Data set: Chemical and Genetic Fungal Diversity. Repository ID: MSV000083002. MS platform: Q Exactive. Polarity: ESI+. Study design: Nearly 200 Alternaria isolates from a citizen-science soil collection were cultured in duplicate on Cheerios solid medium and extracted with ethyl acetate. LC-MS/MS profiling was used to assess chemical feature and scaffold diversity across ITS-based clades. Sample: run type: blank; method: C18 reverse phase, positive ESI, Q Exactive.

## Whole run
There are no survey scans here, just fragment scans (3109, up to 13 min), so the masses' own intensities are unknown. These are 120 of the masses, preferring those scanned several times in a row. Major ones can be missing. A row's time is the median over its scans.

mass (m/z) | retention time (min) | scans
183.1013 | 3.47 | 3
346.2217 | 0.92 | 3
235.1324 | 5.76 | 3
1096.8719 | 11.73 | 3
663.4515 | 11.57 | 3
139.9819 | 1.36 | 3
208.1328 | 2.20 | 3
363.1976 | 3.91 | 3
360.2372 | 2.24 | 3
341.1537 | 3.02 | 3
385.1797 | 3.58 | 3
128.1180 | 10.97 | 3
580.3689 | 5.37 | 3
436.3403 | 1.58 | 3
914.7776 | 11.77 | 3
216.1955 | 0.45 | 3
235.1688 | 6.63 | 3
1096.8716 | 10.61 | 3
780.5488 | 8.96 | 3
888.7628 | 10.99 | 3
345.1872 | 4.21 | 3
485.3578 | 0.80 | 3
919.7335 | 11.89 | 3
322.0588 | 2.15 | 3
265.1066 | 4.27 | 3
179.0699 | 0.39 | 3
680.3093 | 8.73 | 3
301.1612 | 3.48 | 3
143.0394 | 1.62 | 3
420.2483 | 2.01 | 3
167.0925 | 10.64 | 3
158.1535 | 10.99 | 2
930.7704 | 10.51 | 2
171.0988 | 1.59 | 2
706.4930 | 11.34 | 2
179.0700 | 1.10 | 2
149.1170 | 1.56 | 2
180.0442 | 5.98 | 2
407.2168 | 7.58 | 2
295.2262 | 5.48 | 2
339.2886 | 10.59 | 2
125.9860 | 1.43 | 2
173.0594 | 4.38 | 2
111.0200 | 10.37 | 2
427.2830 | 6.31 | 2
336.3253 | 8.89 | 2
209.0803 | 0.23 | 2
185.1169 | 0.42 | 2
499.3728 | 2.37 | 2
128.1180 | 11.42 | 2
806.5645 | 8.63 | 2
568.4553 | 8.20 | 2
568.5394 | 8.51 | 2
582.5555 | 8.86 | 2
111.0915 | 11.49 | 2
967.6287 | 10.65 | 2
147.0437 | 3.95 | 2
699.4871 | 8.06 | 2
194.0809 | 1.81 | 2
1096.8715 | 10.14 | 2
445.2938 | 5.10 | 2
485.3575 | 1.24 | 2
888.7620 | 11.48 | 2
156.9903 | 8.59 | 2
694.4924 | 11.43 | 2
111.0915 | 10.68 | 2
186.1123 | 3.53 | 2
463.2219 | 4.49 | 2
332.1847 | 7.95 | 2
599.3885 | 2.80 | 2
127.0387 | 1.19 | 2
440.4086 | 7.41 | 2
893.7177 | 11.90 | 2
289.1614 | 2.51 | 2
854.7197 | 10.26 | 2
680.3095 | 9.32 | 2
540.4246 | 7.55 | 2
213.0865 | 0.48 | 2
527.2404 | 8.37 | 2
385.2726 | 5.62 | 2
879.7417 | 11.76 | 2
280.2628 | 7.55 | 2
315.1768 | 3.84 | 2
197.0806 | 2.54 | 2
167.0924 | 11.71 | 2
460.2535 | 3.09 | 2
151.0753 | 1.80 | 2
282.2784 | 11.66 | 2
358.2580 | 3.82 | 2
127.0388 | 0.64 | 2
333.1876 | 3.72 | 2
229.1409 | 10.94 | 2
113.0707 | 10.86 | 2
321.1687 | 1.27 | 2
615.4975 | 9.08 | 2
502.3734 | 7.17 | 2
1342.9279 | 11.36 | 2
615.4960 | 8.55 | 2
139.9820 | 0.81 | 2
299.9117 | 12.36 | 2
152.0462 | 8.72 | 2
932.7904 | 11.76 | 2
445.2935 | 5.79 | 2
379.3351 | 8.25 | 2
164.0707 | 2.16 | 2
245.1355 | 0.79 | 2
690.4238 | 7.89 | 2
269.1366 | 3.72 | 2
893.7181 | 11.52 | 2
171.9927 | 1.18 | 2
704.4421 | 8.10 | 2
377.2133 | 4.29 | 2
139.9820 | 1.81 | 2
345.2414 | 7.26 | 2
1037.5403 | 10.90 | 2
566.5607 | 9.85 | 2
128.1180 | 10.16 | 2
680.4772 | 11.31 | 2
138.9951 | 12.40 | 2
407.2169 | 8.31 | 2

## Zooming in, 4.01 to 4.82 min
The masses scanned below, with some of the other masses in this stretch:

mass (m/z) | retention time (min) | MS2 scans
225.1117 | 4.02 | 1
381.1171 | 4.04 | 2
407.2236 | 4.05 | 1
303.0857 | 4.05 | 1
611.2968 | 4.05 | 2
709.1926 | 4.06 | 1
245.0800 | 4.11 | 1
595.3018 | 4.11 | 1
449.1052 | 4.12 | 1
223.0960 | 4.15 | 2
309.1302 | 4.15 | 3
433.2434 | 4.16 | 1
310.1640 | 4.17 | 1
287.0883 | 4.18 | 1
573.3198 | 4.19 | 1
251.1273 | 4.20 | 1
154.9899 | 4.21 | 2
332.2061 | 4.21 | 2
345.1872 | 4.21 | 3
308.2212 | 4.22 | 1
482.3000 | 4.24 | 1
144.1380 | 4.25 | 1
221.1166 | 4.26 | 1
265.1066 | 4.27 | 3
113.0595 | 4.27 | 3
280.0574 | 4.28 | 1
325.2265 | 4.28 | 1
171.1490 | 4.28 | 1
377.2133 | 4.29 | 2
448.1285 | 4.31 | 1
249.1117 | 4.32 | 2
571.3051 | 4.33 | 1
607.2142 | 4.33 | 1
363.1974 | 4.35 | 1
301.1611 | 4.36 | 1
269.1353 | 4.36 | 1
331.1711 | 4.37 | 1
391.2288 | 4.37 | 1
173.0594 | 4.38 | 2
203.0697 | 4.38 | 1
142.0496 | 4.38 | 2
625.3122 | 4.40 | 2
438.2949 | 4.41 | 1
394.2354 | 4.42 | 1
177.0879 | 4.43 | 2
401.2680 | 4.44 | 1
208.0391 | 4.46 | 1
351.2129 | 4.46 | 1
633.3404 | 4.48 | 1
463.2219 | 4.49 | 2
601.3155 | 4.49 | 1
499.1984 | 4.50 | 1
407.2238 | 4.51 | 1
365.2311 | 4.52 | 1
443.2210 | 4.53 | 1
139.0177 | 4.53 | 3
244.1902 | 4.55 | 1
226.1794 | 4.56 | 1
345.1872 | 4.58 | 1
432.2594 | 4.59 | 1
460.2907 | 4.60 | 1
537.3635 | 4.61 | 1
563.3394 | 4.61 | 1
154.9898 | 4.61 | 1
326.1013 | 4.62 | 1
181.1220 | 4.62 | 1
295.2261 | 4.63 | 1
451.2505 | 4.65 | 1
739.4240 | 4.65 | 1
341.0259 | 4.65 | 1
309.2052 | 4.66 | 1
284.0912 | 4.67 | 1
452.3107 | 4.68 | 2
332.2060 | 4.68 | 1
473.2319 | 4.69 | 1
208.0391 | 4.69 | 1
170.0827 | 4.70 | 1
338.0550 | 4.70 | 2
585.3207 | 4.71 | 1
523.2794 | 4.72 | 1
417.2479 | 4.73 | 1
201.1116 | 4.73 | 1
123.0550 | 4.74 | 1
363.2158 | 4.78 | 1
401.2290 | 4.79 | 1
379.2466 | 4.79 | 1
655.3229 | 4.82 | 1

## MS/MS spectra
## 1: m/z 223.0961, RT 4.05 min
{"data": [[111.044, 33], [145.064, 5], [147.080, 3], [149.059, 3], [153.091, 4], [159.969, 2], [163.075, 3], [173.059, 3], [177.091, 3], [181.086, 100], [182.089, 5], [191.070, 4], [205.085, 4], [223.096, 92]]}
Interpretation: Ion formula C12H15O4+; adduct and structure open. (p = 1.00).
Assigned peaks:
111.044 = C6H7O2+
145.064 = C10H9O+ (C2H6O3 lost)
181.086 = C10H13O3+ (C2H2O lost)
205.085 = C12H13O3+ (H2O lost)
223.096 = C12H15O4+ precursor

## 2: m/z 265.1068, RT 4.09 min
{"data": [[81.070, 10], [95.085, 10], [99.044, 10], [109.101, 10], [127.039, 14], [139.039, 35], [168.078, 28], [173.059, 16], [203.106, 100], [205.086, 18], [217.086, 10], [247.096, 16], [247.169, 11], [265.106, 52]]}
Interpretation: Ion formula C14H17O5+; adduct and structure open. (p = 0.98).
Assigned peaks:
81.070 = C6H9+
95.085 = C7H11+
99.044 = C5H7O2+
109.101 = C8H13+
127.039 = C6H7O3+
139.039 = C7H7O3+
168.078 = C9H12O3+•
173.059 = C11H9O2+ (C3H8O3 lost)
203.106 = C13H15O2+ (CH2O3 lost)
205.086 = C12H13O3+ (C2H4O2 lost)
217.086 = C13H13O3+ (CH4O2 lost)
247.096 = C14H15O4+ (H2O lost)
265.106 = C14H17O5+ precursor

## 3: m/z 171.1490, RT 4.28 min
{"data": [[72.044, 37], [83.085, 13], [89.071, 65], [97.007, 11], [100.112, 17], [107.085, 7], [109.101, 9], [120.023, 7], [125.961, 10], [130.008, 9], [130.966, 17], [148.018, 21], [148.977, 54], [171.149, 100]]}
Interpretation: Likely formula C9H18N2O ([M+H]+, ion C9H19N2O+).

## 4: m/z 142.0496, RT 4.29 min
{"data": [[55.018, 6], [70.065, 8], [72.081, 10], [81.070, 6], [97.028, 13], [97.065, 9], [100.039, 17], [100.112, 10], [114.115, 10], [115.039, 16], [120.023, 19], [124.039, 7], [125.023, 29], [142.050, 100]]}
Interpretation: Tentative composition C6H8NO3+. This scan alone may not settle the call. (p = 0.87).
Assigned peaks:
55.018 = C3H3O+ (C3H5NO2 lost)
70.065 = C4H8N+ (C2O3 lost)
97.028 = C5H5O2+ (CH3NO lost)
100.039 = C4H6NO2+ (C2H2O lost)
115.039 = C5H7O3+ (HCN lost)
124.039 = C6H6NO2+ (H2O lost)
125.023 = C6H5O3+ (NH3 lost)
142.050 = C6H8NO3+ precursor

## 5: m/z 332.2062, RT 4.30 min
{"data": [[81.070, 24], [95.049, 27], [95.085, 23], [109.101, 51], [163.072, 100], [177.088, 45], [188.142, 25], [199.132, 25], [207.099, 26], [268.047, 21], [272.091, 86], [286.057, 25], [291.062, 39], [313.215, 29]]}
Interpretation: Tentative composition C16H30NO6+. This scan alone may not settle the call.

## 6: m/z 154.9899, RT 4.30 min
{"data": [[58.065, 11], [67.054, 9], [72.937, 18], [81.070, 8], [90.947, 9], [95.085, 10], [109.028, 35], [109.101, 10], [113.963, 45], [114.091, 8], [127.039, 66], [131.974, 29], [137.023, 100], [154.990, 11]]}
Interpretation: Likely iron adduct ion: FeC4H7N2O+. This scan alone may not settle the call. (p = 0.91)

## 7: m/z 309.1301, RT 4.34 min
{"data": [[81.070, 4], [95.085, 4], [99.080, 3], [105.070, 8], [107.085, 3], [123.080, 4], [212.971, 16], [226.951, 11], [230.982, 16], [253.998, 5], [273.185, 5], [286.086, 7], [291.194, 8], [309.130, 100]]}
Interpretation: Tentative composition C14H22NaO6+. This scan alone may not settle the call.

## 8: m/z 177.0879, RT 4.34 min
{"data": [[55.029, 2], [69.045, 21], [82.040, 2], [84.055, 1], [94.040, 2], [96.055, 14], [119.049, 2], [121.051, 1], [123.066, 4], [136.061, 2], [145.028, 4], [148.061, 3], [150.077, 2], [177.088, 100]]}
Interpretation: Likely formula C7H8N6 ([M+H]+, ion C7H9N6+). (p = 0.74).
Assigned peaks:
55.029 = C2H3N2+
69.045 = C3H5N2+
82.040 = C3H4N3+ (C4H5N3 lost)
84.055 = C3H6N3+ (C4H3N3 lost)
94.040 = C4H4N3+ (C3H5N3 lost)
96.055 = C4H6N3+ (C3H3N3 lost)
121.051 = C5H5N4+ (C2H4N2 lost)
123.066 = C5H7N4+ (C2H2N2 lost)
136.061 = C5H6N5+ (C2H3N lost)
148.061 = C6H6N5+ (CH3N lost)
150.077 = C6H8N5+ (HCN lost)
177.088 = C7H9N6+ precursor

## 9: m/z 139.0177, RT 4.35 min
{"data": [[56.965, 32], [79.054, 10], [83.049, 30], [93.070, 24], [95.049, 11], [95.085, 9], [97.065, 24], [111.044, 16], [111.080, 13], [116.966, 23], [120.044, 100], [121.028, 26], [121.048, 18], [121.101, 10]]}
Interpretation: Likely calcium adduct ion: CaC4H7N2O+. This scan alone may not settle the call. (p = 0.77)

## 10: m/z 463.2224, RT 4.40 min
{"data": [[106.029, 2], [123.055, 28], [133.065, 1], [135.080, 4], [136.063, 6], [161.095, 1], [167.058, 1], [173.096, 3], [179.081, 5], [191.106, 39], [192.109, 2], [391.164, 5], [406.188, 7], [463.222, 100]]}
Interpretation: Likely formula C27H31N2O5 ([M]+, ion C27H31N2O5+). (p = 0.80). Likely class: Benzene and substituted derivatives.
Structure candidates for C27H31N2O5 [M]+, most likely first:
CC(C)(c1ccc(OCC(O)C[n+]2cccc(C(N)=O)c2)cc1)c1ccc(OCC2CO2)cc1 (in silico): 0.13
something else: 0.87
Assigned peaks:
106.029 = C6H4NO+
123.055 = C6H7N2O+
135.080 = C9H11O+
136.063 = C7H8N2O+•
173.096 = C12H13O+
179.081 = C9H11N2O2+
191.106 = C12H15O2+
391.164 = C23H23N2O4+ (C4H8O lost)
406.188 = C24H26N2O4+•
463.222 = C27H31N2O5+ precursor

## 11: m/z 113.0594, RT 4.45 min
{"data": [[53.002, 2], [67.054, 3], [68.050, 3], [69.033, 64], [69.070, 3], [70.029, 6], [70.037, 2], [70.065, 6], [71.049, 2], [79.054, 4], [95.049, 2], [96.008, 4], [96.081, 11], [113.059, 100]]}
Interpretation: Tentatively (Hydroxyethyl)methacrylate, C=C(C)C(=O)OCCO (C6H10O3, [M+H-H2O]+). (p = 0.67).
Structure candidates for C6H10O3 [M+H-H2O]+, most likely first:
(Hydroxyethyl)methacrylate, C=C(C)C(=O)OCCO: 0.67
something else: 0.33
Assigned peaks:
67.054 = C5H7+ (CH2O2 lost)
69.033 = C4H5O+ (C2H4O lost)
69.070 = C5H9+ (CO2 lost)
113.059 = C6H9O2+ precursor

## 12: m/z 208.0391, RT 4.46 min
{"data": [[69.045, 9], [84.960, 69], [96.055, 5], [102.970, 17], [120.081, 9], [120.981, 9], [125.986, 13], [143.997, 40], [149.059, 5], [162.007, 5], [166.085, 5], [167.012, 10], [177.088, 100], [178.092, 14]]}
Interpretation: By mass alone: 96.055 C4H6N3+, 69.045 C3H5N2+.

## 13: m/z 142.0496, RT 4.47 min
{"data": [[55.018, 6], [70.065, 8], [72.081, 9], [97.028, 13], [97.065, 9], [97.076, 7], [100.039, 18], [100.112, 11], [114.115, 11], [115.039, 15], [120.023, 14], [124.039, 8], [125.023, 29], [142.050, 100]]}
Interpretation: Tentative composition C6H8NO3+. This scan alone may not settle the call. (p = 0.87).
Assigned peaks:
55.018 = C3H3O+ (C3H5NO2 lost)
70.065 = C4H8N+ (C2O3 lost)
97.028 = C5H5O2+ (CH3NO lost)
100.039 = C4H6NO2+ (C2H2O lost)
115.039 = C5H7O3+ (HCN lost)
124.039 = C6H6NO2+ (H2O lost)
125.023 = C6H5O3+ (NH3 lost)
142.050 = C6H8NO3+ precursor

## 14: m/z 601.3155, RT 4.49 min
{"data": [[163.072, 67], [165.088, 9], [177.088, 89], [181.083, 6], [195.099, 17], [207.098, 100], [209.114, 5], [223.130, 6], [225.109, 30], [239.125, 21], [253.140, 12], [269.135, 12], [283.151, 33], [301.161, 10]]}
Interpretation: Tentative formulas, best first: C32H50NaO7S+, score 0.22.

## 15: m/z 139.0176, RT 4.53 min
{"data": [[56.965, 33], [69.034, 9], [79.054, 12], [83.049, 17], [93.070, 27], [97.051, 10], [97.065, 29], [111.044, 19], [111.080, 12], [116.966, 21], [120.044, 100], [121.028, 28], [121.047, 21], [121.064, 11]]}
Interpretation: Likely calcium adduct ion: CaC4H7N2O+. This scan alone may not settle the call. (p = 0.77)

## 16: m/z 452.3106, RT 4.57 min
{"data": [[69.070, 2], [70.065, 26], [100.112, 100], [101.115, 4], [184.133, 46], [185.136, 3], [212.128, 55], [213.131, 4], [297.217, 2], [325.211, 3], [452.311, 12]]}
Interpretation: Likely formula C24H41N3O5 ([M+H]+, ion C24H42N3O5+). (p = 0.81). Likely class: Peptidomimetics.
Assigned peaks:
70.065 = C4H8N+
100.112 = C6H14N+
184.133 = C10H18NO2+
212.128 = C11H18NO3+
452.311 = C24H42N3O5+ precursor

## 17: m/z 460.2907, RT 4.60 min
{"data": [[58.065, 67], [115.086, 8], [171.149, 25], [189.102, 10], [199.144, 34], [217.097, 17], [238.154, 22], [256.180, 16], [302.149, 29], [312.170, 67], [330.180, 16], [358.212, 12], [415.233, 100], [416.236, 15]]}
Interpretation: Precursor loses C2H7N to 415.233. By mass alone: 171.149 C9H19N2O+, 115.086 C5H11N2O+, 58.065 C3H8N+. Tentative formulas, best first: C24H38N5O4+, score 0.34.

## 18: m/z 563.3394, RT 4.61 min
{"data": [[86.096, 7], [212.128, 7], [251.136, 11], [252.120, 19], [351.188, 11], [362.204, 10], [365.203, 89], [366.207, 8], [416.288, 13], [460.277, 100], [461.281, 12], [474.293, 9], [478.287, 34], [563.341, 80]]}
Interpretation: Likely formula C27H48N4O7 ([M+Na]+, ion C27H48N4NaO7+). (p = 0.81).
Assigned peaks:
86.096 = C5H12N+
212.128 = C11H18NO3+
251.136 = C11H20N2NaO3+
252.120 = C11H19NNaO4+
362.204 = C17H29N3NaO4+
416.288 = C22H39N3NaO3+
460.277 = C23H39N3NaO5+
474.293 = C24H41N3NaO5+ (C3H7NO2 lost)
478.287 = C23H41N3NaO6+ (C4H7NO lost)
563.341 = C27H48N4NaO7+ precursor

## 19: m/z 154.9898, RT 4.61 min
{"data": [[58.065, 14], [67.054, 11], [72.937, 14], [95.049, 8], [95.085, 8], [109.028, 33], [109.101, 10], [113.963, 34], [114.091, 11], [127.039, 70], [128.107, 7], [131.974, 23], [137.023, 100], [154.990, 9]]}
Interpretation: Likely iron adduct ion: FeC4H7N2O+. This scan alone may not settle the call. (p = 0.91)

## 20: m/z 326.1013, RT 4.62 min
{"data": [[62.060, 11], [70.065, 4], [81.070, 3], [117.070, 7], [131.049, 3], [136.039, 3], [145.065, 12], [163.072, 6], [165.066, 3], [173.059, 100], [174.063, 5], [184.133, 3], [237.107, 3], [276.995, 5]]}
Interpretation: Likely Avenanthramide O, O=C(C=CC=Cc1ccc(O)cc1)Nc1ccc(O)cc1C(=O)O (C18H15NO5, [M+H]+). (p = 0.79). Likely class: Benzene and substituted derivatives.
Structure candidates for C18H15NO5 [M+H]+, most likely first:
Avenanthramide O, O=C(C=CC=Cc1ccc(O)cc1)Nc1ccc(O)cc1C(=O)O: 0.79
something else: 0.21
Assigned peaks:
62.060 = C2H8NO+
117.070 = C9H9+
145.065 = C10H9O+ (piece *C=CC=Cc1ccc(O)cc1)
173.059 = C11H9O2+ (piece *C(=O)C=CC=Cc1ccc(O)cc1)

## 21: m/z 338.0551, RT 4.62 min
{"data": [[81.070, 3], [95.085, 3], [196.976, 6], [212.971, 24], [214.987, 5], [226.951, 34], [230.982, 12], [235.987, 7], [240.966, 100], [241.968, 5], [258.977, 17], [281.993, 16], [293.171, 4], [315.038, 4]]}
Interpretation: Reads as inorganic or metal-containing ion. (p = 0.80)

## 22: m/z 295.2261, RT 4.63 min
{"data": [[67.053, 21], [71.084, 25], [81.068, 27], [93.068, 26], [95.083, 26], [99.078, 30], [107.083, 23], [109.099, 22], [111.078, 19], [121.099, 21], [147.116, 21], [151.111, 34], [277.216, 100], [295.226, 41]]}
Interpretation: Ion formula C18H31O3+; adduct and structure open. Some main peaks are unassigned, so the spectrum may be mixed.

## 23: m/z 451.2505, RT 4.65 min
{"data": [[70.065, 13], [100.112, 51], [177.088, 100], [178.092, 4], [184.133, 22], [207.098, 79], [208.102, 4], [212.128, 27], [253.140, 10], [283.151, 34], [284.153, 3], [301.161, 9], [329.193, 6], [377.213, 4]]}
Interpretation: By mass alone: 100.112 C6H14N+, 70.065 C4H8N+.

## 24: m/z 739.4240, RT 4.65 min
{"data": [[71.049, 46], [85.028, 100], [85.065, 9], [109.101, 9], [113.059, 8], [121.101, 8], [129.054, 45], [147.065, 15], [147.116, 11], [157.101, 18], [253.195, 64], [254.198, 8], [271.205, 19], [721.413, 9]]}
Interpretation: [M+H]+ of C39H62O13; a weak lead is CC1OC(OC2C(OC3CCC4(C)C(=CCC5C4CCC4(C)C5CC5OC6(CCC(CO)CO6)C(C)C54)C3)OC(CO)C(O)C2O)C(O)C(O)C1O or something close to it. (p = 0.52). Likely class: Steroids and steroid derivatives.
Assigned peaks:
71.049 = C4H7O+
85.028 = C4H5O2+
85.065 = C5H9O+
109.101 = C8H13+
113.059 = C6H9O2+
121.101 = C9H13+
129.054 = C6H9O3+
147.065 = C6H11O4+
147.116 = C11H15+
157.101 = C12H13+
253.195 = C19H25+
271.205 = C19H27O+
721.413 = C39H61O12+ (H2O lost)

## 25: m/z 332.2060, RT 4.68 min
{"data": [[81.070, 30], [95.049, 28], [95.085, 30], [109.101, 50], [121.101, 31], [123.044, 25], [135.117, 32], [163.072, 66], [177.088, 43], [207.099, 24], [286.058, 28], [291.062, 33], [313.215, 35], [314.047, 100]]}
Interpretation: Likely formula C16H26O6 ([M+NH4]+, ion C16H30NO6+). This scan alone may not settle the call. (p = 0.79).
Assigned peaks:
81.070 = C6H9+
95.049 = C6H7O+
95.085 = C7H11+
109.101 = C8H13+
121.101 = C9H13+
123.044 = C7H7O2+
135.117 = C10H15+

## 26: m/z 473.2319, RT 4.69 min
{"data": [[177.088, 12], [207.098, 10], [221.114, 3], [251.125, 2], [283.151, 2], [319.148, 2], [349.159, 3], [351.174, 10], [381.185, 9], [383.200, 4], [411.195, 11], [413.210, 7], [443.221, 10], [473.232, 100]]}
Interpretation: Tentative composition C17H34N6NaO8+. (p = 0.67).
Assigned peaks:
319.148 = C11H21N5O6+•
349.159 = C14H25N2O8+
381.185 = C14H26N6NaO5+ (C3H8O3 lost)
383.200 = C14H28N6NaO5+ (C3H6O3 lost)
411.195 = C15H28N6NaO6+ (C2H6O2 lost)
413.210 = C15H30N6NaO6+ (C2H4O2 lost)
443.221 = C16H32N6NaO7+ (CH2O lost)
473.232 = C17H34N6NaO8+ precursor

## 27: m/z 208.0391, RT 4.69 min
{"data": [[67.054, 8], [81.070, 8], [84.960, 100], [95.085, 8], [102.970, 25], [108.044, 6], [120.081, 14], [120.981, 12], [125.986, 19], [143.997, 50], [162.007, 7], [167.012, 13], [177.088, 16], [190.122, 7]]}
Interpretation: Likely calcium adduct ion: CaC7H10N3O2+. (p = 0.63)

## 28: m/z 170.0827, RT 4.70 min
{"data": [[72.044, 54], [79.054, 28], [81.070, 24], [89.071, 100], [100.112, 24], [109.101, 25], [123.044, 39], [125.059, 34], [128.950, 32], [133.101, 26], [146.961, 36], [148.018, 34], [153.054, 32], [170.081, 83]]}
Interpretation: Likely formula C8H11NO3 ([M+H]+, ion C8H12NO3+). (p = 0.79).
Assigned peaks:
72.044 = C3H6NO+ (C5H6O2 lost)
79.054 = C6H7+ (C2H5NO3 lost)
81.070 = C6H9+ (C2H3NO3 lost)
123.044 = C7H7O2+ (CH5NO lost)
125.059 = C7H9O2+ (CH3NO lost)
153.054 = C8H9O3+ (NH3 lost)
170.081 = C8H12NO3+ precursor

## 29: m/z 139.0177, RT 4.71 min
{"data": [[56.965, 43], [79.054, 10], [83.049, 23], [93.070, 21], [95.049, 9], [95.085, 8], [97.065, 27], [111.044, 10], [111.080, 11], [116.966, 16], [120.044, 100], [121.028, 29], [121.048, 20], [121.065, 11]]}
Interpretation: Likely calcium adduct ion: CaC4H7N2O+. This scan alone may not settle the call. (p = 0.77)

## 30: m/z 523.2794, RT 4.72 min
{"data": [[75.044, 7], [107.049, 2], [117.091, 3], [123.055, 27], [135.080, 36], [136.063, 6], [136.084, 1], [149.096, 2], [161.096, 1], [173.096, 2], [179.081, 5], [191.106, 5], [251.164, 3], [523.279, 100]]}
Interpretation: Likely formula C30H39N2O6 ([M]+, ion C30H39N2O6+). (p = 0.76). Likely class: Benzene and substituted derivatives.
Assigned peaks:
75.044 = C3H7O2+
107.049 = C7H7O+
117.091 = C6H13O2+
123.055 = C6H7N2O+
135.080 = C9H11O+
136.063 = C7H8N2O+•
149.096 = C10H13O+
161.096 = C11H13O+
173.096 = C12H13O+
179.081 = C9H11N2O2+
191.106 = C12H15O2+
251.164 = C15H23O3+
523.279 = C30H39N2O6+ precursor

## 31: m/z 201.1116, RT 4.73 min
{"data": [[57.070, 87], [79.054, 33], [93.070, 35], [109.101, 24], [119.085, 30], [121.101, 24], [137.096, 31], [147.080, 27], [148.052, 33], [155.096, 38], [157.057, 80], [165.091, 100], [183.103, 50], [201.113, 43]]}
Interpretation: Likely formula C10H16O4 ([M+H]+, ion C10H17O4+). (p = 0.79).
Assigned peaks:
57.070 = C4H9+
79.054 = C6H7+
93.070 = C7H9+
109.101 = C8H13+ (C2H4O4 lost)
119.085 = C9H11+
121.101 = C9H13+ (CH4O4 lost)
137.096 = C9H13O+ (CH2O2 + H2O lost)
147.080 = C10H11O+ (3 H2O lost)
165.091 = C10H13O2+ (2 H2O lost)
201.113 = C10H17O4+ precursor

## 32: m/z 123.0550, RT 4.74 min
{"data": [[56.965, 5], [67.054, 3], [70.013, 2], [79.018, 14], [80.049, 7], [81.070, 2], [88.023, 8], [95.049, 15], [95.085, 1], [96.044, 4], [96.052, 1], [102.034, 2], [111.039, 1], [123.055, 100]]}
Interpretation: Ion formula C6H7N2O+; adduct and structure open.

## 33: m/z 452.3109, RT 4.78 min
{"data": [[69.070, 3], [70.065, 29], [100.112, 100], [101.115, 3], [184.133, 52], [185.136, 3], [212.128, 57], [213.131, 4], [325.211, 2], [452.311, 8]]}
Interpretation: Tentative composition C24H42N3O5+. (p = 0.81). Likely class: Peptidomimetics.
Assigned peaks:
70.065 = C4H8N+
100.112 = C6H14N+
184.133 = C10H18NO2+
212.128 = C11H18NO3+
452.311 = C24H42N3O5+ precursor

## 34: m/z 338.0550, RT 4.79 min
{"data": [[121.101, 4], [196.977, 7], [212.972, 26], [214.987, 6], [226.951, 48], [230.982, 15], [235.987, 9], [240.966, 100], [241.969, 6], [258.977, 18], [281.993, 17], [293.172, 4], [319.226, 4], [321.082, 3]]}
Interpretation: Reads as inorganic or metal-containing ion. (p = 0.80)

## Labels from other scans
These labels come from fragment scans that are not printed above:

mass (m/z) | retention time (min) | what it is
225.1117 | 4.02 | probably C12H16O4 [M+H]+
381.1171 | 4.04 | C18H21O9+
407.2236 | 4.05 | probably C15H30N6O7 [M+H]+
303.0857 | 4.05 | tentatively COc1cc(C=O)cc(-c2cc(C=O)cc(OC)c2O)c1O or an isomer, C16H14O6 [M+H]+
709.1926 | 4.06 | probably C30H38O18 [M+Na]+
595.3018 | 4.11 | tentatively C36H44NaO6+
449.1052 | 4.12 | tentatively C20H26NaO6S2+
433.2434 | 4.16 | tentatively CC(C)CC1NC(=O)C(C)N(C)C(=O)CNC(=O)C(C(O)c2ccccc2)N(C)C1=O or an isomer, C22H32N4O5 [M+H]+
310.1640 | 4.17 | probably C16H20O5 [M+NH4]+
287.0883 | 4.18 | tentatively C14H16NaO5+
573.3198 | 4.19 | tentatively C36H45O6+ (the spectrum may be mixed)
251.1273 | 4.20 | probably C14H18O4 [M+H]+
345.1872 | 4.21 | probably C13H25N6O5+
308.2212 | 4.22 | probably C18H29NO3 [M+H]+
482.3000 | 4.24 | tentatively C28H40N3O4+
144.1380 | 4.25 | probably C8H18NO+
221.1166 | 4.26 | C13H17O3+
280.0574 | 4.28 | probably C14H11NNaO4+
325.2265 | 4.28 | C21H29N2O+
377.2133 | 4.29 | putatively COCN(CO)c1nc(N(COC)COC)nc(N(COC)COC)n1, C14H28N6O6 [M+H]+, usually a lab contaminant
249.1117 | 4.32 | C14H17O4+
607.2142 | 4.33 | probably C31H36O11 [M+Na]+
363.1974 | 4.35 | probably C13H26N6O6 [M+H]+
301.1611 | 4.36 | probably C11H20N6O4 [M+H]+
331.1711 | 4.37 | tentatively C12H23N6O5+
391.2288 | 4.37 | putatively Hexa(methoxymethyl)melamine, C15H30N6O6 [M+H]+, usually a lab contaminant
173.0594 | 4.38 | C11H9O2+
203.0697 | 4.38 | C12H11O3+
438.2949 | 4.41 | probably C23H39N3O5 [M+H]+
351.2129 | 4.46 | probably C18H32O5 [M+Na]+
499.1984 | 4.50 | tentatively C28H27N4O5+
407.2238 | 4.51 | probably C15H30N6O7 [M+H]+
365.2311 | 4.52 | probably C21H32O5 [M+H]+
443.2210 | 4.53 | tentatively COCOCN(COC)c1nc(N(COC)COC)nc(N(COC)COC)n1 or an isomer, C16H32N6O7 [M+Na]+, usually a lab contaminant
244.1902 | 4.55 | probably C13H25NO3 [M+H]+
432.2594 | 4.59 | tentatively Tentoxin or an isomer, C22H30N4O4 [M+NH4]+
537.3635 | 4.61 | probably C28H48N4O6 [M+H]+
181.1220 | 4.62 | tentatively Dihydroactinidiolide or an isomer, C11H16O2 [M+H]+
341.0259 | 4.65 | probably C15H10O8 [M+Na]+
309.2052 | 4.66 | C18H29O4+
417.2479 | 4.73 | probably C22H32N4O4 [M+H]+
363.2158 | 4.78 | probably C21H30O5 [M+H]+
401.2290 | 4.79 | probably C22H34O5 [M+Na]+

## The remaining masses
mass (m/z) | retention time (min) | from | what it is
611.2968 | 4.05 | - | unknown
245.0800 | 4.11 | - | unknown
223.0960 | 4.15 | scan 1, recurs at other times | C12H15O4+ (perhaps background, or a peak's tail)
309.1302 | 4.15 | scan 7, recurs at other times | tentatively C14H22NaO6+ (perhaps background, or a peak's tail)
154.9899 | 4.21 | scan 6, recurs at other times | probably an iron adduct ion (perhaps background, or a peak's tail)
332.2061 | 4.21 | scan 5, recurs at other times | tentatively C16H30NO6+ (perhaps background, or a peak's tail)
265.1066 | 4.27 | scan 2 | C14H17O5+
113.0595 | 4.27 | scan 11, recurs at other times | tentatively (Hydroxyethyl)methacrylate, C6H10O3 [M+H-H2O]+, usually a lab contaminant (perhaps background, or a peak's tail)
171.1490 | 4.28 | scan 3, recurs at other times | probably C9H18N2O [M+H]+ (perhaps background, or a peak's tail)
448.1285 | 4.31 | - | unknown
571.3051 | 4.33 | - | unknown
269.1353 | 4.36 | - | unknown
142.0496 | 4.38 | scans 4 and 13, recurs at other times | tentatively C6H8NO3+ (perhaps background, or a peak's tail)
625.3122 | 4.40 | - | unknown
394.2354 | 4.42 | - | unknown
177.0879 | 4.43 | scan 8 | probably C7H8N6 [M+H]+
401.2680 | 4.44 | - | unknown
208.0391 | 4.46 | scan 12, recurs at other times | unknown (perhaps background, or a peak's tail)
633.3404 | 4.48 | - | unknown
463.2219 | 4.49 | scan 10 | probably C27H31N2O5 [M]+
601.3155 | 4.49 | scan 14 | unknown
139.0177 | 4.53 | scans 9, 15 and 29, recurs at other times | probably a calcium adduct ion (perhaps background, or a peak's tail)
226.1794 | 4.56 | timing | probably [M+H-H2O]+ of the molecule that gives 244.1902 (C13H25NO3)
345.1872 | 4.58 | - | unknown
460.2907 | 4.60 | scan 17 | unknown
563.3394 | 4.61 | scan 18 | probably C27H48N4O7 [M+Na]+
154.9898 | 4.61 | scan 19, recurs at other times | probably an iron adduct ion (perhaps background, or a peak's tail)
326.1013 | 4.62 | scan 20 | likely Avenanthramide O, C18H15NO5 [M+H]+
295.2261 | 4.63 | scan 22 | probably C18H31O3+ (the spectrum may be mixed)
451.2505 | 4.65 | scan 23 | unknown
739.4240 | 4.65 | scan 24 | tentatively CC1OC(OC2C(OC3CCC4(C)C(=CCC5C4CCC4(C)C5CC5OC6(CCC(CO)CO6)C(C)C54)C3)OC(CO)C(O)C2O)C(O)C(O)C1O or an isomer, C39H62O13 [M+H]+
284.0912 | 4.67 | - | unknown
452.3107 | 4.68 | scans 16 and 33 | probably C24H41N3O5 [M+H]+
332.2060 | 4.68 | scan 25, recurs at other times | probably C16H26O6 [M+NH4]+ (perhaps background, or a peak's tail)
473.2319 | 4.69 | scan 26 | tentatively C17H34N6NaO8+
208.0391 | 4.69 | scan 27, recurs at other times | probably a calcium adduct ion (perhaps background, or a peak's tail)
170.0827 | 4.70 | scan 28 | probably C8H11NO3 [M+H]+
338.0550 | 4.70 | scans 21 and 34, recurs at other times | probably an inorganic or metal-containing ion (perhaps background, or a peak's tail)
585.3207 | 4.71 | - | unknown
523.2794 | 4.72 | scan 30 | probably C30H39N2O6 [M]+
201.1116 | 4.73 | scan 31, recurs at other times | probably C10H16O4 [M+H]+ (perhaps background, or a peak's tail)
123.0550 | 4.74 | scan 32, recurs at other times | probably C6H7N2O+ (perhaps background, or a peak's tail)
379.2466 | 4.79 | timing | probably [M+H]+ of the molecule that gives 401.2290 (C22H34O5)
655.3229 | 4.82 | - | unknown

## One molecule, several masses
- At 4.55 min, 2 masses probably come from one molecule, C13H25NO3: 244.1902 [M+H]+ and 226.1794 [M+H-H2O]+.
- At 4.79 min, 2 masses probably come from one molecule, C22H34O5: 401.2290 [M+Na]+ and 379.2466 [M+H]+.